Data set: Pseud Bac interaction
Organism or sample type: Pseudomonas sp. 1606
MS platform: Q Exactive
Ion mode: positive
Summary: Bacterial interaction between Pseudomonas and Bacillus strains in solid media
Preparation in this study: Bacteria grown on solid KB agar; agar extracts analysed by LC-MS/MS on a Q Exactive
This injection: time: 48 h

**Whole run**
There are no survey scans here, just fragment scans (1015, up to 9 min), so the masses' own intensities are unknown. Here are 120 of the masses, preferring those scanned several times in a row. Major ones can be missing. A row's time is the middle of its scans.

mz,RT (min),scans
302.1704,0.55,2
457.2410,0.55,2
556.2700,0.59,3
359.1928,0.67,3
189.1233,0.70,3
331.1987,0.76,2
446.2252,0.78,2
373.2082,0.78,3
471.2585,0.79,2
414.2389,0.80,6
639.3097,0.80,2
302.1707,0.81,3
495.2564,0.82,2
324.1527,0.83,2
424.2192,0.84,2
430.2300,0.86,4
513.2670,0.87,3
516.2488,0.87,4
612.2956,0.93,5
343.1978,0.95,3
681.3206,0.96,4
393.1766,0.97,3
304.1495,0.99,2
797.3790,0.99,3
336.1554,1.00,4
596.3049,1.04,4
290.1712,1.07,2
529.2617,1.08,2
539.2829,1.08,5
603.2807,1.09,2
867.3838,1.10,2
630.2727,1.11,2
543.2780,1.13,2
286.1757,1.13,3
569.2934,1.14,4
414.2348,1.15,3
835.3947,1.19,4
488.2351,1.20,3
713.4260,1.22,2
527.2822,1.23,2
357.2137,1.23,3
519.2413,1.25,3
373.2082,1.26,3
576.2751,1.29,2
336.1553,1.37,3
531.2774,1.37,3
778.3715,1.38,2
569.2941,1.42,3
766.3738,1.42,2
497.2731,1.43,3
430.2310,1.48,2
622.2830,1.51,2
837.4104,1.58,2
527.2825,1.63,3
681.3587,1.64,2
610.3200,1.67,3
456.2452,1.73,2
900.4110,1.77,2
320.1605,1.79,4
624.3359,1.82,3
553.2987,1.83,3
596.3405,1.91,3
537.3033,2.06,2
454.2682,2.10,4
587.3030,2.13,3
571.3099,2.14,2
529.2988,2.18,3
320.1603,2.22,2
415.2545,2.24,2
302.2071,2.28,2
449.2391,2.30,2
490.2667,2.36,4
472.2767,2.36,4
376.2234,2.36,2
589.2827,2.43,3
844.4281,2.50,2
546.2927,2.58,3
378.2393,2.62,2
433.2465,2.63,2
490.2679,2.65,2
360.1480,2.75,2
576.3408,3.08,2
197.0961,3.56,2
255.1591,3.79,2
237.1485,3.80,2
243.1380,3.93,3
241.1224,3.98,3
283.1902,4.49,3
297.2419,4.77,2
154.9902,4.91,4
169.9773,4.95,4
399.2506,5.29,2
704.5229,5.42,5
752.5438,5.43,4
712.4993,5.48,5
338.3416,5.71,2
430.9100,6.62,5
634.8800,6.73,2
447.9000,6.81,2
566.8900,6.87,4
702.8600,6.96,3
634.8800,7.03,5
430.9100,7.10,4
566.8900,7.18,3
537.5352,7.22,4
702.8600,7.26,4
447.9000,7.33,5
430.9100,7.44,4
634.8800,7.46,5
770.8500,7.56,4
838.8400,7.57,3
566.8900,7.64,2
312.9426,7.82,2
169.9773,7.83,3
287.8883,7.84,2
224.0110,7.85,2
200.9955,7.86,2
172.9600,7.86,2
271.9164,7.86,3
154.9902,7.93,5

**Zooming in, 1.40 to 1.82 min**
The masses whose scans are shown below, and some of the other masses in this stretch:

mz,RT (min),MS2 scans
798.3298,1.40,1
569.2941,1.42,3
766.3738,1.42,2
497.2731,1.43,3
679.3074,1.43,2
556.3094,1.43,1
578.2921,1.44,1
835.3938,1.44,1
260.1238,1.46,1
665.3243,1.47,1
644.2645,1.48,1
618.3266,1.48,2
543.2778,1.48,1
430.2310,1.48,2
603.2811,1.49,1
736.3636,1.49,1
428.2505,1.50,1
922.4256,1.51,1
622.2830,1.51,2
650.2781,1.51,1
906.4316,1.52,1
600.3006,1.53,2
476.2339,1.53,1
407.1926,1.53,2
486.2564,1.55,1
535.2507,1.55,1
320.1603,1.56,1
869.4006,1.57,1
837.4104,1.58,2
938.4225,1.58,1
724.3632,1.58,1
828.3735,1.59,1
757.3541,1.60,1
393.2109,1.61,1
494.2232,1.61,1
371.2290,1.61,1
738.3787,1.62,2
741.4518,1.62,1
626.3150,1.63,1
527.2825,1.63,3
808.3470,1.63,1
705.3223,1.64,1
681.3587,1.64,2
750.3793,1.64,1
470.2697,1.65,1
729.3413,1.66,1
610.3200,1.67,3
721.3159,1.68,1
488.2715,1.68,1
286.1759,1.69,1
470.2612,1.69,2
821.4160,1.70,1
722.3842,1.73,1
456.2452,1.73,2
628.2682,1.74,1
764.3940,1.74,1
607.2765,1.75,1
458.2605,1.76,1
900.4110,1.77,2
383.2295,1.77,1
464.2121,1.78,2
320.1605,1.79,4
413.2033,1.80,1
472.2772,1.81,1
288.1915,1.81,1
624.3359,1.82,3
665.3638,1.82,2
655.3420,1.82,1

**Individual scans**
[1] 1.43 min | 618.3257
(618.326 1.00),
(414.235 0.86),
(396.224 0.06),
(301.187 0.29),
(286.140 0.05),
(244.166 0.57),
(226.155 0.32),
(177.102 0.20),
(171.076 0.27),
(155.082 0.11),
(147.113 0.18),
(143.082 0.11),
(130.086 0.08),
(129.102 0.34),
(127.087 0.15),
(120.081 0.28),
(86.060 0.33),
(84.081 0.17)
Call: Likely NCCCCC(NC(=O)C1CCCN1C(=O)CNC(=O)C1CC(O)CN1C(=O)C(Cc1ccccc1)NC(=O)CN)C(=O)O or a close isomer (C29H43N7O8, [M+H]+).
Peaks: 618.326 C29H44N7O8+ (precursor); 414.235 C18H32N5O6+; 396.224 C18H30N5O5+; 301.187 C13H25N4O4+; 286.140 C12H20N3O5+; 244.166 C11H22N3O3+; 226.155 C11H20N3O2+; 177.102 C10H13N2O+; 171.076 C7H11N2O3+; 155.082 C7H11N2O2+; 147.113 C6H15N2O2+; 143.082 C6H11N2O2+; 130.086 C6H12NO2+; 129.102 C6H13N2O+; 127.087 C6H11N2O+; 120.081 C8H10N+; 86.060 C4H8NO+; 84.081 C5H10N+

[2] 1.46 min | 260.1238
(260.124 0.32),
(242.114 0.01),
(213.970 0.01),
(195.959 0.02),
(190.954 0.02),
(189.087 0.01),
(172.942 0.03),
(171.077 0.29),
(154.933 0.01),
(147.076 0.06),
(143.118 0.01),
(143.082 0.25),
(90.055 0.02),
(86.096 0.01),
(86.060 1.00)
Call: Composition C10H18N3O5+; not identified further.
Peaks: 260.124 C10H18N3O5+ (precursor); 171.077 C7H11N2O3+ loss of C3H7NO2; 147.076 C5H11N2O3+; 143.082 C6H11N2O2+; 86.060 C4H8NO+

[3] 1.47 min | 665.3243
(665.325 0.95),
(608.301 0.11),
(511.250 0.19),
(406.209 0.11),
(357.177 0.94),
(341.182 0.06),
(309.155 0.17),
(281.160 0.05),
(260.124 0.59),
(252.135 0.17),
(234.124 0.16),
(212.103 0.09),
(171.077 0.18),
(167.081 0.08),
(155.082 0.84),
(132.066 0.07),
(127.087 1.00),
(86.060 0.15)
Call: Ranked ion formulas (unconfirmed): C28H49N4O14+ 0.56. Top candidate: [M+H]+ of C28H48N4O14. Assuming C28H49N4O14+: peaks explained: 608.301 C26H46N3O13+, 511.250 C21H39N2O12+, 260.124 C10H18N3O5+, 252.135 C12H18N3O3+, 234.124 C12H16N3O2+, 212.103 C9H14N3O3+, 171.077 C7H11N2O3+, 167.081 C8H11N2O2+, 155.082 C7H11N2O2+, 132.066 C5H10NO3+, 127.087 C6H11N2O+, 86.060 C4H8NO+.

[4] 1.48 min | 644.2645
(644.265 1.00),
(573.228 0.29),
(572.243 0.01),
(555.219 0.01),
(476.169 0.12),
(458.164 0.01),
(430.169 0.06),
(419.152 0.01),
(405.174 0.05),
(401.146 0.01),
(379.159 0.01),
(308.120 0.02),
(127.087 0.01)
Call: Likely formula C27H39N7O10 ([M+Na]+, ion C27H39N7NaO10+). This ion alone may not settle the call.
Peaks: 644.265 C27H39N7NaO10+ (precursor); 573.228 C24H34N6NaO9+ loss of C3H5NO; 308.120 C9H18N5O7+

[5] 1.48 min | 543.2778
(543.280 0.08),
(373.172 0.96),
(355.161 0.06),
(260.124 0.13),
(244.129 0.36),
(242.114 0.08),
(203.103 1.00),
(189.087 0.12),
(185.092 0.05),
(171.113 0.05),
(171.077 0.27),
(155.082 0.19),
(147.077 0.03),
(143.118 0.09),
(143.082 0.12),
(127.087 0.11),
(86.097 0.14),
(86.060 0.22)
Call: Likely formula C23H38N6O9 ([M+H]+, ion C23H39N6O9+).
Peaks: 543.280 C23H39N6O9+ (precursor); 373.172 C15H25N4O7+; 355.161 C15H23N4O6+; 260.124 C10H18N3O5+; 244.129 C10H18N3O4+; 242.114 C10H16N3O4+; 203.103 C8H15N2O4+; 189.087 C7H13N2O4+; 185.092 C8H13N2O3+; 171.113 C8H15N2O2+; 171.077 C7H11N2O3+; 155.082 C7H11N2O2+; 143.118 C7H15N2O+; 143.082 C6H11N2O2+; 127.087 C6H11N2O+; 86.097 C5H12N+; 86.060 C4H8NO+

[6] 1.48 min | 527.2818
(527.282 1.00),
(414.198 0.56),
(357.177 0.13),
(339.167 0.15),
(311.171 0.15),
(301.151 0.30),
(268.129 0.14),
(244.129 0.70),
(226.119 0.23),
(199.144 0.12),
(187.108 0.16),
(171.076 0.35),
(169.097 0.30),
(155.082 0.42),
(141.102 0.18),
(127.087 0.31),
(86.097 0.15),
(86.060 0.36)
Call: Tentative composition C23H39N6O8+.
Peaks: 527.282 C23H39N6O8+ (precursor); 414.198 C17H28N5O7+; 357.177 C15H25N4O6+; 339.167 C15H23N4O5+; 301.151 C12H21N4O5+; 268.129 C12H18N3O4+; 244.129 C10H18N3O4+; 226.119 C10H16N3O3+; 199.144 C10H19N2O2+; 187.108 C8H15N2O3+; 171.076 C7H11N2O3+; 169.097 C8H13N2O2+; 155.082 C7H11N2O2+; 141.102 C7H13N2O+; 127.087 C6H11N2O+; 86.097 C5H12N+; 86.060 C4H8NO+

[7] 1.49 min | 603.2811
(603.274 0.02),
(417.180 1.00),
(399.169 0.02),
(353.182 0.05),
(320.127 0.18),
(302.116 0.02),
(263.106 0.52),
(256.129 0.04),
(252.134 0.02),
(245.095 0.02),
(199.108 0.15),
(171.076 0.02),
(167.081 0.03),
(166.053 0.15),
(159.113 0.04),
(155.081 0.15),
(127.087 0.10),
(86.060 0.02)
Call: Likely formula C25H42N6O9S ([M+H]+, ion C25H43N6O9S+).
Peaks: 603.274 C25H43N6O9S+ (precursor); 417.180 C17H29N4O6S+; 199.108 C9H15N2O3+; 166.053 C5H12NO3S+; 155.081 C7H11N2O2+; 127.087 C6H11N2O+

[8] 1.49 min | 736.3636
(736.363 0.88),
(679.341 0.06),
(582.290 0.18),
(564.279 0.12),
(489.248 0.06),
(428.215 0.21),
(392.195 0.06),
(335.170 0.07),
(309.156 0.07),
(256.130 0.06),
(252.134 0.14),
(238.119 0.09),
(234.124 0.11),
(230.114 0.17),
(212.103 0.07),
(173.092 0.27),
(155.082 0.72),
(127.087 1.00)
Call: Likely formula C32H49N9O11 ([M+H]+, ion C32H50N9O11+). This scan alone may not settle the call.
Ranked candidates for C32H49N9O11 [M+H]+: 10% CC(NC(=O)C1CCCN1C(=O)CNC(=O)C(C)NC(=O)C1CCCN1C(=O)CNC(=O)C1CC(O)CN1C(=O)C1CCCN1C(=O)CN)C(=O)O (in silico); 90% none of these
Peaks: 736.363 C32H50N9O11+ (precursor); 679.341 C30H47N8O10+ loss of C2H3NO; 392.195 C19H22N9O+; 256.130 C11H18N3O4+; 252.134 C12H18N3O3+; 238.119 C11H16N3O3+; 234.124 C12H16N3O2+; 230.114 C9H16N3O4+; 212.103 C9H14N3O3+; 173.092 C7H13N2O3+; 155.082 C7H11N2O2+; 127.087 C6H11N2O+

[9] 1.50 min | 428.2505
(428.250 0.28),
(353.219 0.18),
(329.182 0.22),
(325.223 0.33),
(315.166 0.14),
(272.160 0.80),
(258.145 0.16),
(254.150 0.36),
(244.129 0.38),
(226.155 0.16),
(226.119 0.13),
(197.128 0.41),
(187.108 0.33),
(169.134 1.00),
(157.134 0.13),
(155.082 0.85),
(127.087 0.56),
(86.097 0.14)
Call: Likely formula C19H33N5O6 ([M+H]+, ion C19H34N5O6+).
Ranked candidates for C19H33N5O6 [M+H]+: 10% CC(C)C(N)C(=O)N1CCCC1C(=O)NCC(=O)NC(C(=O)NCC(=O)O)C(C)C; 90% none of these
Peaks: 428.250 C19H34N5O6+ (precursor); 353.219 C17H29N4O4+ loss of C2H5NO2; 329.182 C14H25N4O5+ loss of C5H9NO; 325.223 C16H29N4O3+; 315.166 C13H23N4O5+; 272.160 C12H22N3O4+; 258.145 C11H20N3O4+; 254.150 C12H20N3O3+; 244.129 C10H18N3O4+; 226.155 C11H20N3O2+; 226.119 C10H16N3O3+; 197.128 C10H17N2O2+; 187.108 C8H15N2O3+; 169.134 C9H17N2O+; 157.134 C8H17N2O+; 155.082 C7H11N2O2+; 127.087 C6H11N2O+; 86.097 C5H12N+

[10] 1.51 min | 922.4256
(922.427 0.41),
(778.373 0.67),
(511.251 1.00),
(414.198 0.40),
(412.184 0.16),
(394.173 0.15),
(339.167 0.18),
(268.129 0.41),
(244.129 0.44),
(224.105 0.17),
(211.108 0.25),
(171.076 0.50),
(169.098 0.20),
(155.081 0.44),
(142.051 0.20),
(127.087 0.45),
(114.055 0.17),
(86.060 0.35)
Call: Likely formula C39H59N11O15 ([M+H]+, ion C39H60N11O15+).
Ranked candidates for C39H59N11O15 [M+H]+: 10% CC(NC(=O)C1CCCN1C(=O)CNC(=O)C1CC(O)CN1C(=O)C1CCCN1C(=O)CNC(=O)C1CC(O)CN1C(=O)C1CCCN1C(=O)CNC(=O)C(N)CO)C(=O)NCC(=O)O (in silico); 90% none of these
Peaks: 922.427 C39H60N11O15+ (precursor); 268.129 C12H18N3O4+; 244.129 C10H18N3O4+; 224.105 C12H16O4+•; 211.108 C10H15N2O3+; 171.076 C7H11N2O3+; 155.081 C7H11N2O2+; 142.051 C6H8NO3+; 127.087 C6H11N2O+; 114.055 C5H8NO2+; 86.060 C4H8NO+

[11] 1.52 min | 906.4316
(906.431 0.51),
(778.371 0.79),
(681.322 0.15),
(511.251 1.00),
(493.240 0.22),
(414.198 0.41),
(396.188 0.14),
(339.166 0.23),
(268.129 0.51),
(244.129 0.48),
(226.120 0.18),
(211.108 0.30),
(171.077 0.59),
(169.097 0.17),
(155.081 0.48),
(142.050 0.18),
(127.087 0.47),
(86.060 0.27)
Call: Tentative composition C39H60N11O14+.
Peaks: 906.431 C39H60N11O14+ (precursor); 268.129 C12H18N3O4+; 244.129 C10H18N3O4+; 226.120 C12H18O4+•; 211.108 C10H15N2O3+; 171.077 C7H11N2O3+; 169.097 C8H13N2O2+; 155.081 C7H11N2O2+; 142.050 C6H8NO3+; 127.087 C6H11N2O+; 86.060 C4H8NO+

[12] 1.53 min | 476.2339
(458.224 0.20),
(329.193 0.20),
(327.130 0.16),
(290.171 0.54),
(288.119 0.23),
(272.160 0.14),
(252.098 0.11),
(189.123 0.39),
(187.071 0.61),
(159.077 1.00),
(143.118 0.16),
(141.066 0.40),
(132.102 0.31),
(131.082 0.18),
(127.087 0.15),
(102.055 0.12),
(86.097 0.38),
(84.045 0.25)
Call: Losses from the precursor: H2O to 458.224. Small ions: 159.077 C6H11N2O3+, 143.118 C7H15N2O+, 141.066 C6H9N2O2+, 132.102 C6H14NO2+, 131.082 C5H11N2O2+, 127.087 C6H11N2O+, 102.055 C4H8NO2+, 86.097 C5H12N+, 84.045 C4H6NO+. Possible markers: 86.097 (leucine or isoleucine immonium), 84.045 (glutamate or glutamine fragment).

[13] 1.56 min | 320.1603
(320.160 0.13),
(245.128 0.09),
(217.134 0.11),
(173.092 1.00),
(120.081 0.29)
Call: Likely Phe-Pro-Gly, NC(Cc1ccccc1)C(=O)N1CCCC1C(=O)NCC(=O)O or a close isomer (C16H21N3O4, [M+H]+).
Peaks: 320.160 C16H22N3O4+ (precursor); 245.128 C14H17N2O2+ loss of C2H5NO2; 217.134 C13H17N2O+; 173.092 C7H13N2O3+; 120.081 C8H10N+

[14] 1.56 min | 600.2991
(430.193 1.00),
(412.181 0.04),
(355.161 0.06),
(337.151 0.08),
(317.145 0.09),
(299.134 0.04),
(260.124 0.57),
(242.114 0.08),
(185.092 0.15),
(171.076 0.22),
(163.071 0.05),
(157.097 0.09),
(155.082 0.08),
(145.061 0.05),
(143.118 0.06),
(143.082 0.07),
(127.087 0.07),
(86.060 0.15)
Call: Likely formula C25H41N7O10 ([M+H]+, ion C25H42N7O10+).
Peaks: 430.193 C17H28N5O8+; 412.181 C17H26N5O7+; 260.124 C10H18N3O5+; 242.114 C10H16N3O4+; 185.092 C8H13N2O3+; 171.076 C7H11N2O3+; 163.071 C5H11N2O4+; 157.097 C7H13N2O2+; 155.082 C7H11N2O2+; 145.061 C5H9N2O3+; 143.118 C7H15N2O+; 143.082 C6H11N2O2+; 127.087 C6H11N2O+; 86.060 C4H8NO+

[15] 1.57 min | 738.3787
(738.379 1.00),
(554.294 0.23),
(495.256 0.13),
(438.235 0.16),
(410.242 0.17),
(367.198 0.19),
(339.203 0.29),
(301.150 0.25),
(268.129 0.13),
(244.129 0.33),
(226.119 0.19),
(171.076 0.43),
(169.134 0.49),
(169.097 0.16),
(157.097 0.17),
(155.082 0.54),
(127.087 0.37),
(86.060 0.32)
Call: Tentative composition C32H52N9O11+.
Peaks: 738.379 C32H52N9O11+ (precursor); 554.294 C24H40N7O8+; 268.129 C12H18N3O4+; 244.129 C10H18N3O4+; 226.119 C10H16N3O3+; 171.076 C7H11N2O3+; 169.134 C9H17N2O+; 169.097 C8H13N2O2+; 157.097 C7H13N2O2+; 155.082 C7H11N2O2+; 127.087 C6H11N2O+; 86.060 C4H8NO+

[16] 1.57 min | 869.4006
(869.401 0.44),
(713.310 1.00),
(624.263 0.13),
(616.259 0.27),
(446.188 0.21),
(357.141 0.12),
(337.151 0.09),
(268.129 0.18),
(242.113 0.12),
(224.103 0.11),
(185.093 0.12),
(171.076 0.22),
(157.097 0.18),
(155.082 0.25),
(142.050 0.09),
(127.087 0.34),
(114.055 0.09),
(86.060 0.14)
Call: Tentative composition C36H57N10O15+.
Peaks: 869.401 C36H57N10O15+ (precursor); 268.129 C12H18N3O4+; 242.113 C10H16N3O4+; 224.103 C10H14N3O3+; 185.093 C8H13N2O3+; 171.076 C7H11N2O3+; 157.097 C7H13N2O2+; 155.082 C7H11N2O2+; 142.050 C6H8NO3+; 127.087 C6H11N2O+; 114.055 C5H8NO2+; 86.060 C4H8NO+

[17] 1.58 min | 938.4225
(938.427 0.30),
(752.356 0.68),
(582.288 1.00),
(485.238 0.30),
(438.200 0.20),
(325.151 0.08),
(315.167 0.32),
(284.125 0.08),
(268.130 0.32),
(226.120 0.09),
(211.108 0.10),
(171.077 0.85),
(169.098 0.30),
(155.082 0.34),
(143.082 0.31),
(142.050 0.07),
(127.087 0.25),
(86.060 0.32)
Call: Tentative composition C39H60N11O16+.
Peaks: 938.427 C39H60N11O16+ (precursor); 211.108 C10H15N2O3+; 171.077 C7H11N2O3+; 169.098 C8H13N2O2+; 155.082 C7H11N2O2+; 143.082 C6H11N2O2+; 142.050 C6H8NO3+; 127.087 C6H11N2O+; 86.060 C4H8NO+

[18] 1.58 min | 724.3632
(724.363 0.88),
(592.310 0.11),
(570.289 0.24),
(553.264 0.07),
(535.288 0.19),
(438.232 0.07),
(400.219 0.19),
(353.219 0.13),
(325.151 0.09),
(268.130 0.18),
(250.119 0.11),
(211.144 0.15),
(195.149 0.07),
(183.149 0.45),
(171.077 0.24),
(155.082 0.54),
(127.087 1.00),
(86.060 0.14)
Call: Small ions: 171.077 C7H11N2O3+, 155.082 C7H11N2O2+, 127.087 C6H11N2O+, 86.060 C4H8NO+. Ranked ion formulas (unconfirmed): C31H50N9O11+ 0.37.

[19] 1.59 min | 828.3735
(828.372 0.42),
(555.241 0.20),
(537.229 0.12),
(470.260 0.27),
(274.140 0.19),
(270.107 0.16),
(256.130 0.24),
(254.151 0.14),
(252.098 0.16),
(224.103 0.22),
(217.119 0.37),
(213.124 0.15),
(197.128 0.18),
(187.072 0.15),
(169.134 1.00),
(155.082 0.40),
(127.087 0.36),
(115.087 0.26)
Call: Tentative composition C34H54N9O15+.
Peaks: 828.372 C34H54N9O15+ (precursor); 256.130 C11H18N3O4+; 254.151 C12H20N3O3+; 252.098 C11H14N3O4+; 224.103 C10H14N3O3+; 213.124 C10H17N2O3+; 197.128 C10H17N2O2+; 187.072 C7H11N2O4+; 169.134 C9H17N2O+; 155.082 C7H11N2O2+; 127.087 C6H11N2O+; 115.087 C5H11N2O+

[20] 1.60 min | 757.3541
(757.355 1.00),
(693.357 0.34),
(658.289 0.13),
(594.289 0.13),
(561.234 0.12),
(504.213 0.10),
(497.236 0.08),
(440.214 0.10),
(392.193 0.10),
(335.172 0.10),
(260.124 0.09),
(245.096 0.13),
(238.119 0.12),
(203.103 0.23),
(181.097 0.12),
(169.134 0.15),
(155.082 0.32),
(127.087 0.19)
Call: Small ions: 169.134 C9H17N2O+, 155.082 C7H11N2O2+, 127.087 C6H11N2O+.

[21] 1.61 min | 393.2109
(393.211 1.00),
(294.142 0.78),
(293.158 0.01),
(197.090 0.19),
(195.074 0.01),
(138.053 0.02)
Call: Likely formula C17H30N4O5 ([M+Na]+, ion C17H30N4NaO5+).
Ranked candidates for C17H30N4O5 [M+Na]+: 17% CC(C)C(N)C(=O)NCC(=O)N1CCCC1C(=O)NC(C(=O)O)C(C)C (in silico); 83% none of these
Peaks: 393.211 C17H30N4NaO5+ (precursor); 294.142 C12H21N3NaO4+ loss of C5H9NO; 197.090 C7H14N2NaO3+

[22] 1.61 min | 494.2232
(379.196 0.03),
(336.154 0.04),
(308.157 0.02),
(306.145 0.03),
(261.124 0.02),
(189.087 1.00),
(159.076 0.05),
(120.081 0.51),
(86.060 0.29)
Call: Likely formula C20H33N5O8 ([M+Na]+, ion C20H33N5NaO8+). This ion alone may not settle the call.
Peaks: 336.154 C14H23N3NaO5+; 189.087 C7H13N2O4+; 159.076 C6H11N2O3+; 120.081 C8H10N+; 86.060 C4H8NO+

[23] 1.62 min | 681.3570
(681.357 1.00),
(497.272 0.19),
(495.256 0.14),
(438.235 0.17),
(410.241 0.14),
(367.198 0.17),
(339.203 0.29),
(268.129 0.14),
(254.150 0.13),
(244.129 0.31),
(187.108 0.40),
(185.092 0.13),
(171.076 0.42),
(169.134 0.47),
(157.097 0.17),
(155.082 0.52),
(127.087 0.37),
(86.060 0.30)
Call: Tentative composition C30H49N8O10+.
Peaks: 681.357 C30H49N8O10+ (precursor); 497.272 C22H37N6O7+; 495.256 C22H35N6O7+; 410.241 C19H32N5O5+; 268.129 C12H18N3O4+; 254.150 C12H20N3O3+; 244.129 C10H18N3O4+; 187.108 C8H15N2O3+; 185.092 C8H13N2O3+; 171.076 C7H11N2O3+; 169.134 C9H17N2O+; 157.097 C7H13N2O2+; 155.082 C7H11N2O2+; 127.087 C6H11N2O+; 86.060 C4H8NO+

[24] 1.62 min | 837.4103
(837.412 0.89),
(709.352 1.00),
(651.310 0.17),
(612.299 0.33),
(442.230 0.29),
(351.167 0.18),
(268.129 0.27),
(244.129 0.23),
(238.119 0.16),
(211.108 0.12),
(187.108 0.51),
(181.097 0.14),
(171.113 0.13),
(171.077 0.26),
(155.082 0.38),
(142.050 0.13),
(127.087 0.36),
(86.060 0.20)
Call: Likely formula C36H56N10O13 ([M+H]+, ion C36H57N10O13+).
Peaks: 837.412 C36H57N10O13+ (precursor); 268.129 C12H18N3O4+; 244.129 C10H18N3O4+; 238.119 C11H16N3O3+; 211.108 C10H15N2O3+; 187.108 C8H15N2O3+; 181.097 C9H13N2O2+; 171.113 C8H15N2O2+; 171.077 C7H11N2O3+; 155.082 C7H11N2O2+; 142.050 C6H8NO3+; 127.087 C6H11N2O+; 86.060 C4H8NO+

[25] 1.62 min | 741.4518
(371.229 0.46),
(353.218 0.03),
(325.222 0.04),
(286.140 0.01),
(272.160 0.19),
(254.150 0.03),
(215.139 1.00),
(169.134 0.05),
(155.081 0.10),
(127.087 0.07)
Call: Appears at about the same time as scan 21, and together they fit one molecule, C17H30N4O5, as [M+Na]+ there and [2M+H]+ here. That would make the ion C34H61N8O10+.
Peaks: 325.222 C15H33O7+; 272.160 C12H22N3O4+; 215.139 C10H19N2O3+; 169.134 C9H17N2O+; 155.081 C7H11N2O2+; 127.087 C6H11N2O+

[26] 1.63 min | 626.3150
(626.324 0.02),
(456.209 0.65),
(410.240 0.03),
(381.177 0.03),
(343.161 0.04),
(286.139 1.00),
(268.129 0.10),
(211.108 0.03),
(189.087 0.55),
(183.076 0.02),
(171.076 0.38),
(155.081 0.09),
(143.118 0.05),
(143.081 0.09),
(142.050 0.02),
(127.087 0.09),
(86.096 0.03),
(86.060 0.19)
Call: Likely formula C27H43N7O10 ([M+H]+, ion C27H44N7O10+).
Peaks: 456.209 C19H30N5O8+; 286.139 C12H20N3O5+; 268.129 C12H18N3O4+; 189.087 C7H13N2O4+; 171.076 C7H11N2O3+; 155.081 C7H11N2O2+; 143.118 C7H15N2O+; 143.081 C6H11N2O2+; 127.087 C6H11N2O+; 86.060 C4H8NO+

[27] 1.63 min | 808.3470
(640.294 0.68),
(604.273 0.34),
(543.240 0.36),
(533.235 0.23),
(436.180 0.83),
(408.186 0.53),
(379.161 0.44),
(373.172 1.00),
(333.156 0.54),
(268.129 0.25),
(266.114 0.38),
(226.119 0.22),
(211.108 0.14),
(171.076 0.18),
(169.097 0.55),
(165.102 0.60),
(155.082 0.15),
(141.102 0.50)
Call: Small ions: 171.076 C7H11N2O3+, 169.097 C8H13N2O2+, 165.102 C9H13N2O+, 155.082 C7H11N2O2+, 141.102 C7H13N2O+.

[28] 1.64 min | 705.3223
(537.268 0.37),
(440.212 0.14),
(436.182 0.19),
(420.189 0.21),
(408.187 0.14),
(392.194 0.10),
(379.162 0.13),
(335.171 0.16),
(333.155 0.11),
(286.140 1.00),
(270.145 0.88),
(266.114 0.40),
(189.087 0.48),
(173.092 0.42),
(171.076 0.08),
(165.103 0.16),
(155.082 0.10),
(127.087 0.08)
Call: Likely formula C31H44N8O11 ([M+H]+, ion C31H45N8O11+).
Peaks: 286.140 C12H20N3O5+; 270.145 C12H20N3O4+; 266.114 C12H16N3O4+; 189.087 C7H13N2O4+; 173.092 C7H13N2O3+; 171.076 C7H11N2O3+; 165.103 C9H13N2O+; 155.082 C7H11N2O2+; 127.087 C6H11N2O+

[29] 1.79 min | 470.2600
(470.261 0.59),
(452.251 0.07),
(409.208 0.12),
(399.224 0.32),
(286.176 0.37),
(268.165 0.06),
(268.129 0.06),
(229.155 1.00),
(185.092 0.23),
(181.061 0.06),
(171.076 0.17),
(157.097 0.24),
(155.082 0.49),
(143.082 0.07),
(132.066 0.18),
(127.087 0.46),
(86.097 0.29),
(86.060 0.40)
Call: Tentative composition C20H40NO11+. This spectrum alone may not be enough to confirm it. Much of the strong signal is not assigned to this ion.

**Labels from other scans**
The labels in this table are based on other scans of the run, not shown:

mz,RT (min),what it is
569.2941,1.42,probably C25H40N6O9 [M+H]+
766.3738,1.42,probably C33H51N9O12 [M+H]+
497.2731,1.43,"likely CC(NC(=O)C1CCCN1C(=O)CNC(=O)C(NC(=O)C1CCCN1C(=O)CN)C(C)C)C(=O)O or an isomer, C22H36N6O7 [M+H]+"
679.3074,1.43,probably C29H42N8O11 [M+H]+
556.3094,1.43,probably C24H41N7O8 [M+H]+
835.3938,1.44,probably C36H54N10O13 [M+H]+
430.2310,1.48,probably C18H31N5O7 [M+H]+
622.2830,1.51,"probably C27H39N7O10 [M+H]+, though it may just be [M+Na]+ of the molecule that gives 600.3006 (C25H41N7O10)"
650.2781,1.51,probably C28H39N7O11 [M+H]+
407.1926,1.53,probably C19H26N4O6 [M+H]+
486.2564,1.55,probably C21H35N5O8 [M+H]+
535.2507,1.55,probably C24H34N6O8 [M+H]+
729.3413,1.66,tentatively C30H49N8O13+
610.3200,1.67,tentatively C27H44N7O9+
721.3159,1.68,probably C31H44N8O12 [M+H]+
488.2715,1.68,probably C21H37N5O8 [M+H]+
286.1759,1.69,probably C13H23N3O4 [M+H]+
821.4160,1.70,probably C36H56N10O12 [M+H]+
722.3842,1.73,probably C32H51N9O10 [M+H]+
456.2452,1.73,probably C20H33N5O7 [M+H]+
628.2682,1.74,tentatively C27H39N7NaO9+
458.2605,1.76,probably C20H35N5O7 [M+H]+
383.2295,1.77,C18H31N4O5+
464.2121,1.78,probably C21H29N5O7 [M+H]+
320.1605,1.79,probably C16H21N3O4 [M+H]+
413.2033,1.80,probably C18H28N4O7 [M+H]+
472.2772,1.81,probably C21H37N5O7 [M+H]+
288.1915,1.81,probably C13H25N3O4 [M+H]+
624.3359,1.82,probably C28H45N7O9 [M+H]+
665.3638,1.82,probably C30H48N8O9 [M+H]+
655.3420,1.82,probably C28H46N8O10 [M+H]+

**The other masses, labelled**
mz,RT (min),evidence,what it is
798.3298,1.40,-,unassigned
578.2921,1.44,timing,probably [M+Na]+ of the molecule that gives 556.3094 (C24H41N7O8)
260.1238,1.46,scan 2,C10H18N3O5+
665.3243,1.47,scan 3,unassigned
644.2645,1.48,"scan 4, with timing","probably C27H39N7O10 [M+Na]+, though it may just be [M+2Na-H]+ of the molecule that gives 600.3006 (C25H41N7O10)"
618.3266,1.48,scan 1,"likely NCCCCC(NC(=O)C1CCCN1C(=O)CNC(=O)C1CC(O)CN1C(=O)C(Cc1ccccc1)NC(=O)CN)C(=O)O or an isomer, C29H43N7O8 [M+H]+"
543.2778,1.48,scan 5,probably C23H38N6O9 [M+H]+
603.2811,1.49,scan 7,probably C25H42N6O9S [M+H]+
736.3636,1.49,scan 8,probably C32H49N9O11 [M+H]+
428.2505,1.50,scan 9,probably C19H33N5O6 [M+H]+
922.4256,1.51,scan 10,probably C39H59N11O15 [M+H]+
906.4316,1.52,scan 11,tentatively C39H60N11O14+
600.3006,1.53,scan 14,probably C25H41N7O10 [M+H]+
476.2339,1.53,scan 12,unassigned
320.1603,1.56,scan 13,"likely Phe-Pro-Gly or an isomer, C16H21N3O4 [M+H]+"
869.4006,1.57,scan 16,tentatively C36H57N10O15+
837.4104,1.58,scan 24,probably C36H56N10O13 [M+H]+
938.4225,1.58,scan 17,tentatively C39H60N11O16+
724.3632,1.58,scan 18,unassigned
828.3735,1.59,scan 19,tentatively C34H54N9O15+
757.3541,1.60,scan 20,unassigned
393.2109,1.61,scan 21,probably C17H30N4O5 [M+Na]+
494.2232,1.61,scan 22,probably C20H33N5O8 [M+Na]+
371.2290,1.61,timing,probably [M+H]+ of the molecule that gives 393.2109 (C17H30N4O5)
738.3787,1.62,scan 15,tentatively C32H52N9O11+
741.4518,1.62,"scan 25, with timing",probably [2M+H]+ of the molecule that gives 393.2109 (C17H30N4O5)
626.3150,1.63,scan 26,probably C27H43N7O10 [M+H]+
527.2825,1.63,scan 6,tentatively C23H39N6O8+
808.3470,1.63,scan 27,unassigned
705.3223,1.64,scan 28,probably C31H44N8O11 [M+H]+
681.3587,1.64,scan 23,tentatively C30H49N8O10+
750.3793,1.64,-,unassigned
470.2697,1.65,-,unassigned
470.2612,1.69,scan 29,tentatively C20H40NO11+ (the spectrum may be mixed)
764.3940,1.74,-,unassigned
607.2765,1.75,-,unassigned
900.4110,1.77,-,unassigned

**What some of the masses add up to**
- At 1.43 min, 2 masses probably come from one molecule, C24H41N7O8: 556.3094 [M+H]+ and 578.2921 [M+Na]+.
- At 1.61 min, 3 masses probably come from one molecule, C17H30N4O5: 393.2109 [M+Na]+, 371.2290 [M+H]+ and 741.4518 [2M+H]+.